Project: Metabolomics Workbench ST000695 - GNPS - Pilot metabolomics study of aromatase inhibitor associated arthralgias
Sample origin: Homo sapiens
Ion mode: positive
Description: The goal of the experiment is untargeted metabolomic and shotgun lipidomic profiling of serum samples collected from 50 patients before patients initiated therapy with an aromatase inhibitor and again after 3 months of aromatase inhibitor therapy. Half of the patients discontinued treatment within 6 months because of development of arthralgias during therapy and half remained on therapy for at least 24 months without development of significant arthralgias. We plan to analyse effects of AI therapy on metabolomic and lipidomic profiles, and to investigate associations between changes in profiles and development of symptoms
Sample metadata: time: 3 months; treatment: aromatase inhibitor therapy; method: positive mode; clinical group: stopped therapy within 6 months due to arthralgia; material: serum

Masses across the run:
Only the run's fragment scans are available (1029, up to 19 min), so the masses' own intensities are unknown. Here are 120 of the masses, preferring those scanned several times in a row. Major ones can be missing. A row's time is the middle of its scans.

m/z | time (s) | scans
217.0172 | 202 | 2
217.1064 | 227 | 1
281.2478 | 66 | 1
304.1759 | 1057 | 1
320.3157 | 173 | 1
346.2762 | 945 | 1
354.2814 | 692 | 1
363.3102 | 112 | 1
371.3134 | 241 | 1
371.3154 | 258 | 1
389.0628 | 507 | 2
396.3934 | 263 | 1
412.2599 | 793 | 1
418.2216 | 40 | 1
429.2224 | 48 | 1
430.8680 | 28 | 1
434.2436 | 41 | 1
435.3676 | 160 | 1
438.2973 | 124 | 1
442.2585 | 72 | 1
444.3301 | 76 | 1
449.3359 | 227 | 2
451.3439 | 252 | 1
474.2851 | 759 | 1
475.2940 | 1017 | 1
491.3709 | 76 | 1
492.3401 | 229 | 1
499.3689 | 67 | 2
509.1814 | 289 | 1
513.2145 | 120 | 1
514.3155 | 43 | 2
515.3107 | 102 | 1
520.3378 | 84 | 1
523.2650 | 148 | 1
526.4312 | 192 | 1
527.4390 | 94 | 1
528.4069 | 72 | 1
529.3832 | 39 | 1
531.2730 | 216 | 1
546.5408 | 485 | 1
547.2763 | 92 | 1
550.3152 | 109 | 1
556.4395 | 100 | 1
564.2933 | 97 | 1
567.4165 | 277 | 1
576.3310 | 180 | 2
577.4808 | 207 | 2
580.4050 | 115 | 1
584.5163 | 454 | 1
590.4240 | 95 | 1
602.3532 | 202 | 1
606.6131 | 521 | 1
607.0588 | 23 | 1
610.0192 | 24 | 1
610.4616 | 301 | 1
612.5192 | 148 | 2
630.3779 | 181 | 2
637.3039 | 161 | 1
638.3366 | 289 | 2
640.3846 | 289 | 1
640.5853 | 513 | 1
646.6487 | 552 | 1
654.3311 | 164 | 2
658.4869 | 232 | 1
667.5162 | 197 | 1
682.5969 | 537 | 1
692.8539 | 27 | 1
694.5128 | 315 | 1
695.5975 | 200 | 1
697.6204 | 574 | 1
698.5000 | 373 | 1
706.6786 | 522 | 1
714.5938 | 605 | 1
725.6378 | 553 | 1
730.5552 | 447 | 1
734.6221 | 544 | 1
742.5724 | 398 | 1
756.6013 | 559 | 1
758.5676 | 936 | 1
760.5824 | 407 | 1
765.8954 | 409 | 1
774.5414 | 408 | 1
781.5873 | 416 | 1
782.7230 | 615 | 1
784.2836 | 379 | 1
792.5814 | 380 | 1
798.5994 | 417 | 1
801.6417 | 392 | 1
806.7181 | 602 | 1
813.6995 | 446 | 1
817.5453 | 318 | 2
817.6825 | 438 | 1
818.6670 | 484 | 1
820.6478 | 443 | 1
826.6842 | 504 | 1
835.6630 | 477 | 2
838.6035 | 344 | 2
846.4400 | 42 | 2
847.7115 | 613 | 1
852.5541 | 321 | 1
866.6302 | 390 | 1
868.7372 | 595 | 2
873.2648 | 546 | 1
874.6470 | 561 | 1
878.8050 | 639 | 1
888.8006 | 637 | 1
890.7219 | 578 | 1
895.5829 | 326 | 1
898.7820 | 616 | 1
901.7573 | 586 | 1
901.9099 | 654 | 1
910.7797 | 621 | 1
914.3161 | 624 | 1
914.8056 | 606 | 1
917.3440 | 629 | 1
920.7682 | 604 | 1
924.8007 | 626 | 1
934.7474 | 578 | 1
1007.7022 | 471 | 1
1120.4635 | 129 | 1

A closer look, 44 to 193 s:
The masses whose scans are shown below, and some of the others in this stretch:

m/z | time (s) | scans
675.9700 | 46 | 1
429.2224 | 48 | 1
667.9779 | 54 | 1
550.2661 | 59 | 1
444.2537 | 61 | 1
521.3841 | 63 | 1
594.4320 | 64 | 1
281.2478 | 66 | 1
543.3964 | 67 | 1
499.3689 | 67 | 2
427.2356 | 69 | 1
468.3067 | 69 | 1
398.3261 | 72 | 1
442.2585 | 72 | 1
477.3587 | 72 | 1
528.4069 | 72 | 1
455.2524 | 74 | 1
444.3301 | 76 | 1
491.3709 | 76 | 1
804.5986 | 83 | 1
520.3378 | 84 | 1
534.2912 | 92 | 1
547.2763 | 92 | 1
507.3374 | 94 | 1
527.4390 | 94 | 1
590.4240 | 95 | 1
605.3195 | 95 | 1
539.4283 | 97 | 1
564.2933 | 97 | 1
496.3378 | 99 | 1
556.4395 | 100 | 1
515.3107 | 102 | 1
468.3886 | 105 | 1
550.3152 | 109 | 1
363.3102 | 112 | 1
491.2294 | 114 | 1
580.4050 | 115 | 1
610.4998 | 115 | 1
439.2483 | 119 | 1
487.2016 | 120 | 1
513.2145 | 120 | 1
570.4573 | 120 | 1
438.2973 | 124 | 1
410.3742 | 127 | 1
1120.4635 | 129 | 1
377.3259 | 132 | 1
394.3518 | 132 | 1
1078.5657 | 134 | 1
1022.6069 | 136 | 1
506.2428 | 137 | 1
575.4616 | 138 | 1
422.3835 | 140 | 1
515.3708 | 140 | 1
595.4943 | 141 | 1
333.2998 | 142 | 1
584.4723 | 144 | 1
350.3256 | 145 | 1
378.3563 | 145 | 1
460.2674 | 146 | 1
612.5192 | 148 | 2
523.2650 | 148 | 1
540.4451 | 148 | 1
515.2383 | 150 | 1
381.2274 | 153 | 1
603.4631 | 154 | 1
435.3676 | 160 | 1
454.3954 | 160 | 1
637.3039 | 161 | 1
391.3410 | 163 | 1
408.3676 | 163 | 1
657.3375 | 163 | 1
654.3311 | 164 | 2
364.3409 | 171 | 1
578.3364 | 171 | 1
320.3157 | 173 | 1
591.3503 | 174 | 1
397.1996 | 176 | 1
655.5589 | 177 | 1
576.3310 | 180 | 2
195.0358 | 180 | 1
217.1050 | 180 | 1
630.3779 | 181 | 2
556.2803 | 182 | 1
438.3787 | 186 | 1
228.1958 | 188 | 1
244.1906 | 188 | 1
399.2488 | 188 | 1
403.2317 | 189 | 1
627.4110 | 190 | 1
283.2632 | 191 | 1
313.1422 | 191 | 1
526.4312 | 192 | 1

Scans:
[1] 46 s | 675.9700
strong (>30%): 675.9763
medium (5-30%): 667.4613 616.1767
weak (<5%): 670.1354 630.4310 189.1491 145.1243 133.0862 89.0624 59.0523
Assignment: No confident match or formula.

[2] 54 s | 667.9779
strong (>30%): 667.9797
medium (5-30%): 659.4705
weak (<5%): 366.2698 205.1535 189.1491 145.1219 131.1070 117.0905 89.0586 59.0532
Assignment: No annotation.

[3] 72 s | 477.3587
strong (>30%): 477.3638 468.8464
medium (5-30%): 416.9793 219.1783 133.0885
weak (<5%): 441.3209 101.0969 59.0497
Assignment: Small ions: 101.0969 C6H13O+, 59.0497 C3H7O+.

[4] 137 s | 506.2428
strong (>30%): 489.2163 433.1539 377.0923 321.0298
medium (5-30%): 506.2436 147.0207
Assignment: Likely formula C23H38O7P2 ([M+NH4]+, ion C23H42NO7P2+). (p = 0.81).
Possible structures for C23H38O7P2 [M+NH4]+ (probability):
  CC(C)(C)c1cc(C(C)(C)C)c(OP2OCC3(CO2)COP(=O)(O)OC3)c(C(C)(C)C)c1 (in silico) (18%)
  something else (82%)
Assigned peaks:
  506.2436 C23H42NO7P2+ precursor
  489.2163 C23H39O7P2+ (loss of NH3)
  433.1539 C19H31O7P2+ (loss of C4H11N)
  377.0923 C15H23O7P2+
  321.0298 C11H15O7P2+
  147.0207 C5H8O3P+

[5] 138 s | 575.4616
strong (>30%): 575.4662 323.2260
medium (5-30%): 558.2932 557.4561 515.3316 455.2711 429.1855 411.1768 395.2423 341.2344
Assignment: Ion formula probably C36H63O5+. This scan alone may not settle the call.

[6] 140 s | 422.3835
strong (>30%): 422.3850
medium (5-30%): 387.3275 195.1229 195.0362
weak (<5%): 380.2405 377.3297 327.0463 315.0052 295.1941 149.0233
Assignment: Ion formula probably C23H52NO5+. This scan alone may not settle the call.

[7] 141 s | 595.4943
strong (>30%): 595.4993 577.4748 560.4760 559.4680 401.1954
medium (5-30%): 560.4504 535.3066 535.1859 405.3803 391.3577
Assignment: Ion formula probably C36H67O6+. This scan alone may not settle the call.

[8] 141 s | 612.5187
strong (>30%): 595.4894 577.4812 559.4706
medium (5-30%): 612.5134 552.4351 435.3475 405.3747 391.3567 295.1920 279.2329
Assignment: Likely formula C36H66O6 ([M+NH4]+, ion C36H70NO6+). (p = 0.86).
Assigned peaks:
  577.4812 C36H65O5+ (loss of H2O + NH3)
  559.4706 C36H63O4+ (loss of 2 H2O + NH3)
  405.3747 C27H49O2+
  391.3567 C26H47O2+
  295.1920 C17H27O4+
  279.2329 C18H31O2+

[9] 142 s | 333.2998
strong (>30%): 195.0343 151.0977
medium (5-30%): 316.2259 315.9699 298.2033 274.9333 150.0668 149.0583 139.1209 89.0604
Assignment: Small ions: 89.0604 C4H9O2+.

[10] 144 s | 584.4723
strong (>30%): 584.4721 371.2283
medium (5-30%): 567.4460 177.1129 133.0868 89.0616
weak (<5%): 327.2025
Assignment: Likely formula C30H62O9 ([M+NH4]+, ion C30H66NO9+). (p = 0.81).
Possible structures for C30H62O9 [M+NH4]+ (probability):
  CCCCCCCCCCCCCCOCCOCCOCCOCCOCCOCCOCCOCCO (43%)
  CCCCCCCCCCCCC(C)OCCOCCOCCOCCOCCOCCOCCOCCO (in silico) (5%)
  something else (52%)
Assigned peaks:
  584.4721 C30H66NO9+ precursor
  567.4460 C30H63O9+ (loss of NH3)
  371.2283 C16H35O9+
  327.2025 C14H31O8+
  177.1129 C8H17O4+
  133.0868 C6H13O3+

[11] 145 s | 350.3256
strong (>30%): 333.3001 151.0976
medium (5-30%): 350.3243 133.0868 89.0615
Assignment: Tentatively 2-[2-(2-tridecoxyethoxy)ethoxy]ethanol, CCCCCCCCCCCCCOCCOCCOCCO or a related isomer (C19H40O4, [M+NH4]+). (p = 0.51). Likely class: Organooxygen compounds.
Assigned peaks:
  350.3243 C19H44NO4+ precursor
  333.3001 C19H41O4+ (loss of NH3)
  151.0976 C6H15O4+

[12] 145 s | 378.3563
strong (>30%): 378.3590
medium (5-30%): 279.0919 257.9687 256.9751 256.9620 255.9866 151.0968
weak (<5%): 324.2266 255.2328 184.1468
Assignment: Unknown.

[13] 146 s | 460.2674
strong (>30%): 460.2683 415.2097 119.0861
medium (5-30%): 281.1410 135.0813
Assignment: Ion formula probably C26H38NO6+. (p = 0.59).
Assigned peaks:
  460.2683 C26H38NO6+ precursor
  415.2097 C24H31O6+ (loss of C2H7N)
  135.0813 C9H11O+
  119.0861 C9H11+

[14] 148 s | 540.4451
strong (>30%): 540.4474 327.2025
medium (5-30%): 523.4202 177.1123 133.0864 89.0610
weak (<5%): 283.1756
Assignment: Likely formula C28H58O8 ([M+NH4]+, ion C28H62NO8+). (p = 0.87).
Possible structures for C28H58O8 [M+NH4]+ (probability):
  CCCCCCCCCCCCCCOCCOCCOCCOCCOCCOCCOCCO (26%)
  CCCCCCCCCCCCC(C)OCCOCCOCCOCCOCCOCCOCCO (in silico) (6%)
  something else (68%)
Assigned peaks:
  540.4474 C28H62NO8+ precursor
  523.4202 C28H59O8+ (loss of NH3)
  327.2025 C14H31O8+
  283.1756 C12H27O7+

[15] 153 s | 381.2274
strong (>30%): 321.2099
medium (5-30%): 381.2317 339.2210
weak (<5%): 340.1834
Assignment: Tentative formulas, best first: C22H29N4O2+ 0.16. Mass differences fit C2H4O2 to 321.2099.

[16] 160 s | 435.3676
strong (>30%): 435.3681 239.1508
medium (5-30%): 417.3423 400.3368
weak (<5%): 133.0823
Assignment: Likely formula C24H50O6 ([M+H]+, ion C24H51O6+). (p = 0.78).
Possible structures for C24H50O6 [M+H]+ (probability):
  CCCCCCCCCCCCCCOCCOCCOCCOCCOCCO (43%)
  something else (57%)
Assigned peaks:
  435.3681 C24H51O6+ precursor
  239.1508 C10H23O6+

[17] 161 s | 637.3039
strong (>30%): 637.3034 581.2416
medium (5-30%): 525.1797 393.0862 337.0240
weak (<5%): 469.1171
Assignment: Ion formula probably C33H51O8P2+. This ion alone may not settle the call. (p = 0.73).
Assigned peaks:
  637.3034 C33H51O8P2+ precursor
  581.2416 C29H43O8P2+ (loss of C4H8)
  525.1797 C25H35O8P2+
  469.1171 C21H27O8P2+
  393.0862 C15H23O8P2+
  337.0240 C11H15O8P2+

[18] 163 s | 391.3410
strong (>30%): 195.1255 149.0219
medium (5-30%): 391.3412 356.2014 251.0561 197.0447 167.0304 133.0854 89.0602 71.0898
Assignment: Ion formula probably C22H47O5+. This scan alone may not settle the call.

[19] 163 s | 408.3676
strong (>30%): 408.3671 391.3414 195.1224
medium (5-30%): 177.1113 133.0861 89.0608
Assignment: Tentatively 2-[2-[2-(2-tetradecoxyethoxy)ethoxy]ethoxy]ethanol, CCCCCCCCCCCCCCOCCOCCOCCOCCO or a related isomer (C22H46O5, [M+NH4]+). (p = 0.51). Likely class: Organooxygen compounds.
Assigned peaks:
  408.3671 C22H50NO5+ precursor
  391.3414 C22H47O5+ (loss of NH3)
  195.1224 C8H19O5+

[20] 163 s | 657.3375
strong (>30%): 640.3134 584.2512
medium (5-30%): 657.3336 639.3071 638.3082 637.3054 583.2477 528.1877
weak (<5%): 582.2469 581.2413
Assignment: Tentative formulas, best first: C32H53N2O10S+ 0.08. Mass differences fit NH3 to 640.3134.

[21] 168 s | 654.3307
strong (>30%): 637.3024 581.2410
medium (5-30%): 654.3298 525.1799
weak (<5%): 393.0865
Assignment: Ion formula probably C33H54NO8P2+.

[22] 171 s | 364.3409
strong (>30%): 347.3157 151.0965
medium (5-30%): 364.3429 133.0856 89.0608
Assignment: Likely 2-[2-(2-tetradecoxyethoxy)ethoxy]ethanol, CCCCCCCCCCCCCCOCCOCCOCCO or a close isomer (C20H42O4, [M+NH4]+). (p = 0.72). Likely class: Organooxygen compounds.
Assigned peaks:
  364.3429 C20H46NO4+ precursor
  347.3157 C20H43O4+ (loss of NH3)
  151.0965 C6H15O4+

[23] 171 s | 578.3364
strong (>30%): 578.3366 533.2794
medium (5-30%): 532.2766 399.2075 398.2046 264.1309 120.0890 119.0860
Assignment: Mass differences fit C2H7N to 533.2794. Small ions: 119.0860 C9H11+.

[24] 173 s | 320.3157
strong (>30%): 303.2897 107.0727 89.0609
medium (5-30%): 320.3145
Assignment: The ion is C18H42NO3+.

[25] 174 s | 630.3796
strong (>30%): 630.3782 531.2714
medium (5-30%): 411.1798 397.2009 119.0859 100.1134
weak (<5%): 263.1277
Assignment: Small ions: 119.0859 C9H11+, 100.1134 C6H14N+.

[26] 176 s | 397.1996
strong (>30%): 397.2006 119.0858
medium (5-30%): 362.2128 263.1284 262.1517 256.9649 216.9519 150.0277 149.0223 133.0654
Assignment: Small ions: 119.0858 C9H11+.

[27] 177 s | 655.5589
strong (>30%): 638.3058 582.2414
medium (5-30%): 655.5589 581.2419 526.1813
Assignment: The ion is C38H75N2O6+. This ion alone may not settle the call. Some main peaks are unassigned, so the spectrum may be mixed.

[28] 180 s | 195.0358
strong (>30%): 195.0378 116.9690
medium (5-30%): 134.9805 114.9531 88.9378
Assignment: Likely inorganic or metal-containing ion. (p = 0.80)

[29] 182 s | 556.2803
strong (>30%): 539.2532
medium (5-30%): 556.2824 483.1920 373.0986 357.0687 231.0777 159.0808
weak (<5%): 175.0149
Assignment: Tentative formulas, best first: C30H39FN3O6+ 0.15.

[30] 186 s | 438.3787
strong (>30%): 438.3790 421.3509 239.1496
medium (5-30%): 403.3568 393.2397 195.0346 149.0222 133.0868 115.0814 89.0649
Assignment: Likely formula C23H48O6 ([M+NH4]+, ion C23H52NO6+). (p = 0.91). Likely class: Organooxygen compounds. This scan alone may not settle the call.
Possible structures for C23H48O6 [M+NH4]+ (probability):
  2-[2-[2-[2-(2-tridecoxyethoxy)ethoxy]ethoxy]ethoxy]ethanol, CCCCCCCCCCCCCOCCOCCOCCOCCOCCO (34%)
  something else (66%)
Assigned peaks:
  438.3790 C23H52NO6+ precursor
  421.3509 C23H49O6+ (loss of NH3)
  239.1496 C10H23O6+

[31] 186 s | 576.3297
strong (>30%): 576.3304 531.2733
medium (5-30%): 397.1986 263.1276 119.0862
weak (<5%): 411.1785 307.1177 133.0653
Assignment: Tentative formulas, best first: C28H51NO9P+ 0.42. Mass differences fit C2H7N to 531.2733. Small ions: 119.0862 C9H11+.

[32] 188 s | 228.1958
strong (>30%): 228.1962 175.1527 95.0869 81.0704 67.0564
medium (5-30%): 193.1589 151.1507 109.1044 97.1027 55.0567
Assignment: The ion is C13H26NO2+. This scan alone may not settle the call.

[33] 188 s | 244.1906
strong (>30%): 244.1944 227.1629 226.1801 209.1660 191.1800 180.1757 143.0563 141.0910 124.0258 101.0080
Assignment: Mass differences fit H2O to 226.1801, CH2O2 + H2O to 180.1757.

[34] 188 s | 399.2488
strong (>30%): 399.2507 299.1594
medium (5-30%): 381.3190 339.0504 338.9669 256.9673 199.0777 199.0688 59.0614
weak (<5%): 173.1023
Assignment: The ion is C18H40O7P+. This scan alone may not settle the call.

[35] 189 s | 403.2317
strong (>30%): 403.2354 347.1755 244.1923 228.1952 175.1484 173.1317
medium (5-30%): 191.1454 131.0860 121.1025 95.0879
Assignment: Small ions: 131.0860 C10H11+, 121.1025 C9H13+.

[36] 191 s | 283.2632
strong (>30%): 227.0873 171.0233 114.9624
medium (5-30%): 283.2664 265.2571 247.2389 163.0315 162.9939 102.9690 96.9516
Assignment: Ion formula probably C18H35O2+. This scan alone may not settle the call. Some main peaks are unassigned, so the spectrum may be mixed.

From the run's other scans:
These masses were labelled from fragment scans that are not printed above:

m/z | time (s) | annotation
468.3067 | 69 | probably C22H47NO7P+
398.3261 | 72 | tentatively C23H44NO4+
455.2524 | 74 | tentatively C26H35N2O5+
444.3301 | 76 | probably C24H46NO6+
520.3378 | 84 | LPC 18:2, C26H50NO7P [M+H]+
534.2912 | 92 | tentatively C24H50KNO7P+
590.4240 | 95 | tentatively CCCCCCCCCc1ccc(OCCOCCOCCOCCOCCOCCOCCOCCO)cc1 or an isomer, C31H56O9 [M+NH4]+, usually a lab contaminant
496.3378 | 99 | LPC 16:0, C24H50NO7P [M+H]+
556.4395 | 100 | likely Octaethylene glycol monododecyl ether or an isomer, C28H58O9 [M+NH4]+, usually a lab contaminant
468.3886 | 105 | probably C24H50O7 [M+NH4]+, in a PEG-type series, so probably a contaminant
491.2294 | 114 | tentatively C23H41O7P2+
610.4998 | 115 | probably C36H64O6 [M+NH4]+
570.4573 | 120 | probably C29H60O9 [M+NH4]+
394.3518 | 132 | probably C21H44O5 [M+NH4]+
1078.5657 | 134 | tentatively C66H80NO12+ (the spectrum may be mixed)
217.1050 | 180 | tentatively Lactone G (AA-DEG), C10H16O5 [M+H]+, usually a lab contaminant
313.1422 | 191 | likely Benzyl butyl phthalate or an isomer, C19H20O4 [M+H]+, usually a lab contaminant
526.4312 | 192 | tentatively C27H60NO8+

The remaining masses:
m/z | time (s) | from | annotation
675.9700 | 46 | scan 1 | unknown
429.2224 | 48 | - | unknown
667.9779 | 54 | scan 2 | unknown
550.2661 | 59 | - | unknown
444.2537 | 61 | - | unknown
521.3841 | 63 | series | likely a PEG-type polymer or detergent, one of a series with steps of C2H4O
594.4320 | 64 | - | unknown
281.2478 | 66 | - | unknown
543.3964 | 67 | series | likely a PEG-type polymer or detergent, one of a series with steps of C2H4O
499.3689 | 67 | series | likely a PEG-type polymer or detergent, one of a series with steps of C2H4O
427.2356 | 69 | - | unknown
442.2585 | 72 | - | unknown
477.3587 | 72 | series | likely a PEG-type polymer or detergent, one of a series with steps of C2H4O
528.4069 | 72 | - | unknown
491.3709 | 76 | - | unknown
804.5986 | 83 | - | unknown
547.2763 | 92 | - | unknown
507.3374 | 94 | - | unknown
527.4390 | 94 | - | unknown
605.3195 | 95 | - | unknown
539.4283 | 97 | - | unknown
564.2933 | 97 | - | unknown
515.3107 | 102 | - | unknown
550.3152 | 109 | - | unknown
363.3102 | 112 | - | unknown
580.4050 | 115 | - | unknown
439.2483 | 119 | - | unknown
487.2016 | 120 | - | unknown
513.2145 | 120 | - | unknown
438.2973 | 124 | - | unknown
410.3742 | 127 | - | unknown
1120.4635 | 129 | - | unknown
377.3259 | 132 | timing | probably [M+H]+ of the molecule that gives 394.3518 (C21H44O5)
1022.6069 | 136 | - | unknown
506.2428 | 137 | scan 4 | probably C23H38O7P2 [M+NH4]+
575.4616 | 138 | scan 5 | tentatively C36H63O5+
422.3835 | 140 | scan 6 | tentatively C23H52NO5+
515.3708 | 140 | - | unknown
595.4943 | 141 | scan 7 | tentatively C36H67O6+
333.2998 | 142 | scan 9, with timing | probably [M+H]+ of the molecule that gives 350.3256 (tentatively 2-[2-(2-tridecoxyethoxy)ethoxy]ethanol or an isomer), usually a lab contaminant
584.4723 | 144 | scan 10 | probably C30H62O9 [M+NH4]+
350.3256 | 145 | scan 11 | tentatively 2-[2-(2-tridecoxyethoxy)ethoxy]ethanol or an isomer, C19H40O4 [M+NH4]+, usually a lab contaminant
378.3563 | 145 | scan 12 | unknown
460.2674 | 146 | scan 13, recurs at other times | tentatively C26H38NO6+ (perhaps background, or a peak's tail)
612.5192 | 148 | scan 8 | probably C36H66O6 [M+NH4]+
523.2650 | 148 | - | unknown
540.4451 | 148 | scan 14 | probably C28H58O8 [M+NH4]+
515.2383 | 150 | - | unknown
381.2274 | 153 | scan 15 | unknown
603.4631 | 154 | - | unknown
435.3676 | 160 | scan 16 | probably C24H50O6 [M+H]+
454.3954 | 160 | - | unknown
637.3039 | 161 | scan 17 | tentatively C33H51O8P2+
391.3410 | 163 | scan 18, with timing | probably [M+H]+ of the molecule that gives 408.3676 (C22H46O5), usually a lab contaminant
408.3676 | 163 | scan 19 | tentatively 2-[2-[2-(2-tetradecoxyethoxy)ethoxy]ethoxy]ethanol or an isomer, C22H46O5 [M+NH4]+, usually a lab contaminant
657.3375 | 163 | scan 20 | unknown
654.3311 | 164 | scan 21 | tentatively C33H54NO8P2+
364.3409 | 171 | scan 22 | likely 2-[2-(2-tetradecoxyethoxy)ethoxy]ethanol or an isomer, C20H42O4 [M+NH4]+, usually a lab contaminant
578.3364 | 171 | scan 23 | unknown
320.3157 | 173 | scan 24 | probably C18H42NO3+
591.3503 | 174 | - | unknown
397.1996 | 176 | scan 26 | unknown
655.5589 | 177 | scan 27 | probably C38H75N2O6+ (the spectrum may be mixed)
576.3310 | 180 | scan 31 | unknown
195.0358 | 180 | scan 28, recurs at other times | probably an inorganic or metal-containing ion (perhaps background, or a peak's tail)
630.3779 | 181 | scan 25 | unknown
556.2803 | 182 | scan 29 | unknown
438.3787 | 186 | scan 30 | probably C23H48O6 [M+NH4]+
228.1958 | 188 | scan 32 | probably C13H26NO2+
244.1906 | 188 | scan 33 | unknown
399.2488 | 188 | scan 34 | probably C18H40O7P+
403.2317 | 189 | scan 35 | unknown
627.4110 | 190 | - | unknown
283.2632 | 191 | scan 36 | tentatively C18H35O2+ (the spectrum may be mixed)

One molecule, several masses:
- At 132 s, 2 masses probably come from one molecule, C21H44O5: 394.3518 [M+NH4]+ and 377.3259 [M+H]+.
- At 145 s, 2 masses probably come from one molecule, tentatively 2-[2-(2-tridecoxyethoxy)ethoxy]ethanol or an isomer (C19H40O4), usually a lab contaminant: 350.3256 [M+NH4]+ and 333.2998 [M+H]+.
- At 163 s, 2 masses probably come from one molecule, tentatively 2-[2-[2-(2-tetradecoxyethoxy)ethoxy]ethoxy]ethanol or an isomer (C22H46O5), usually a lab contaminant: 408.3676 [M+NH4]+ and 391.3410 [M+H]+.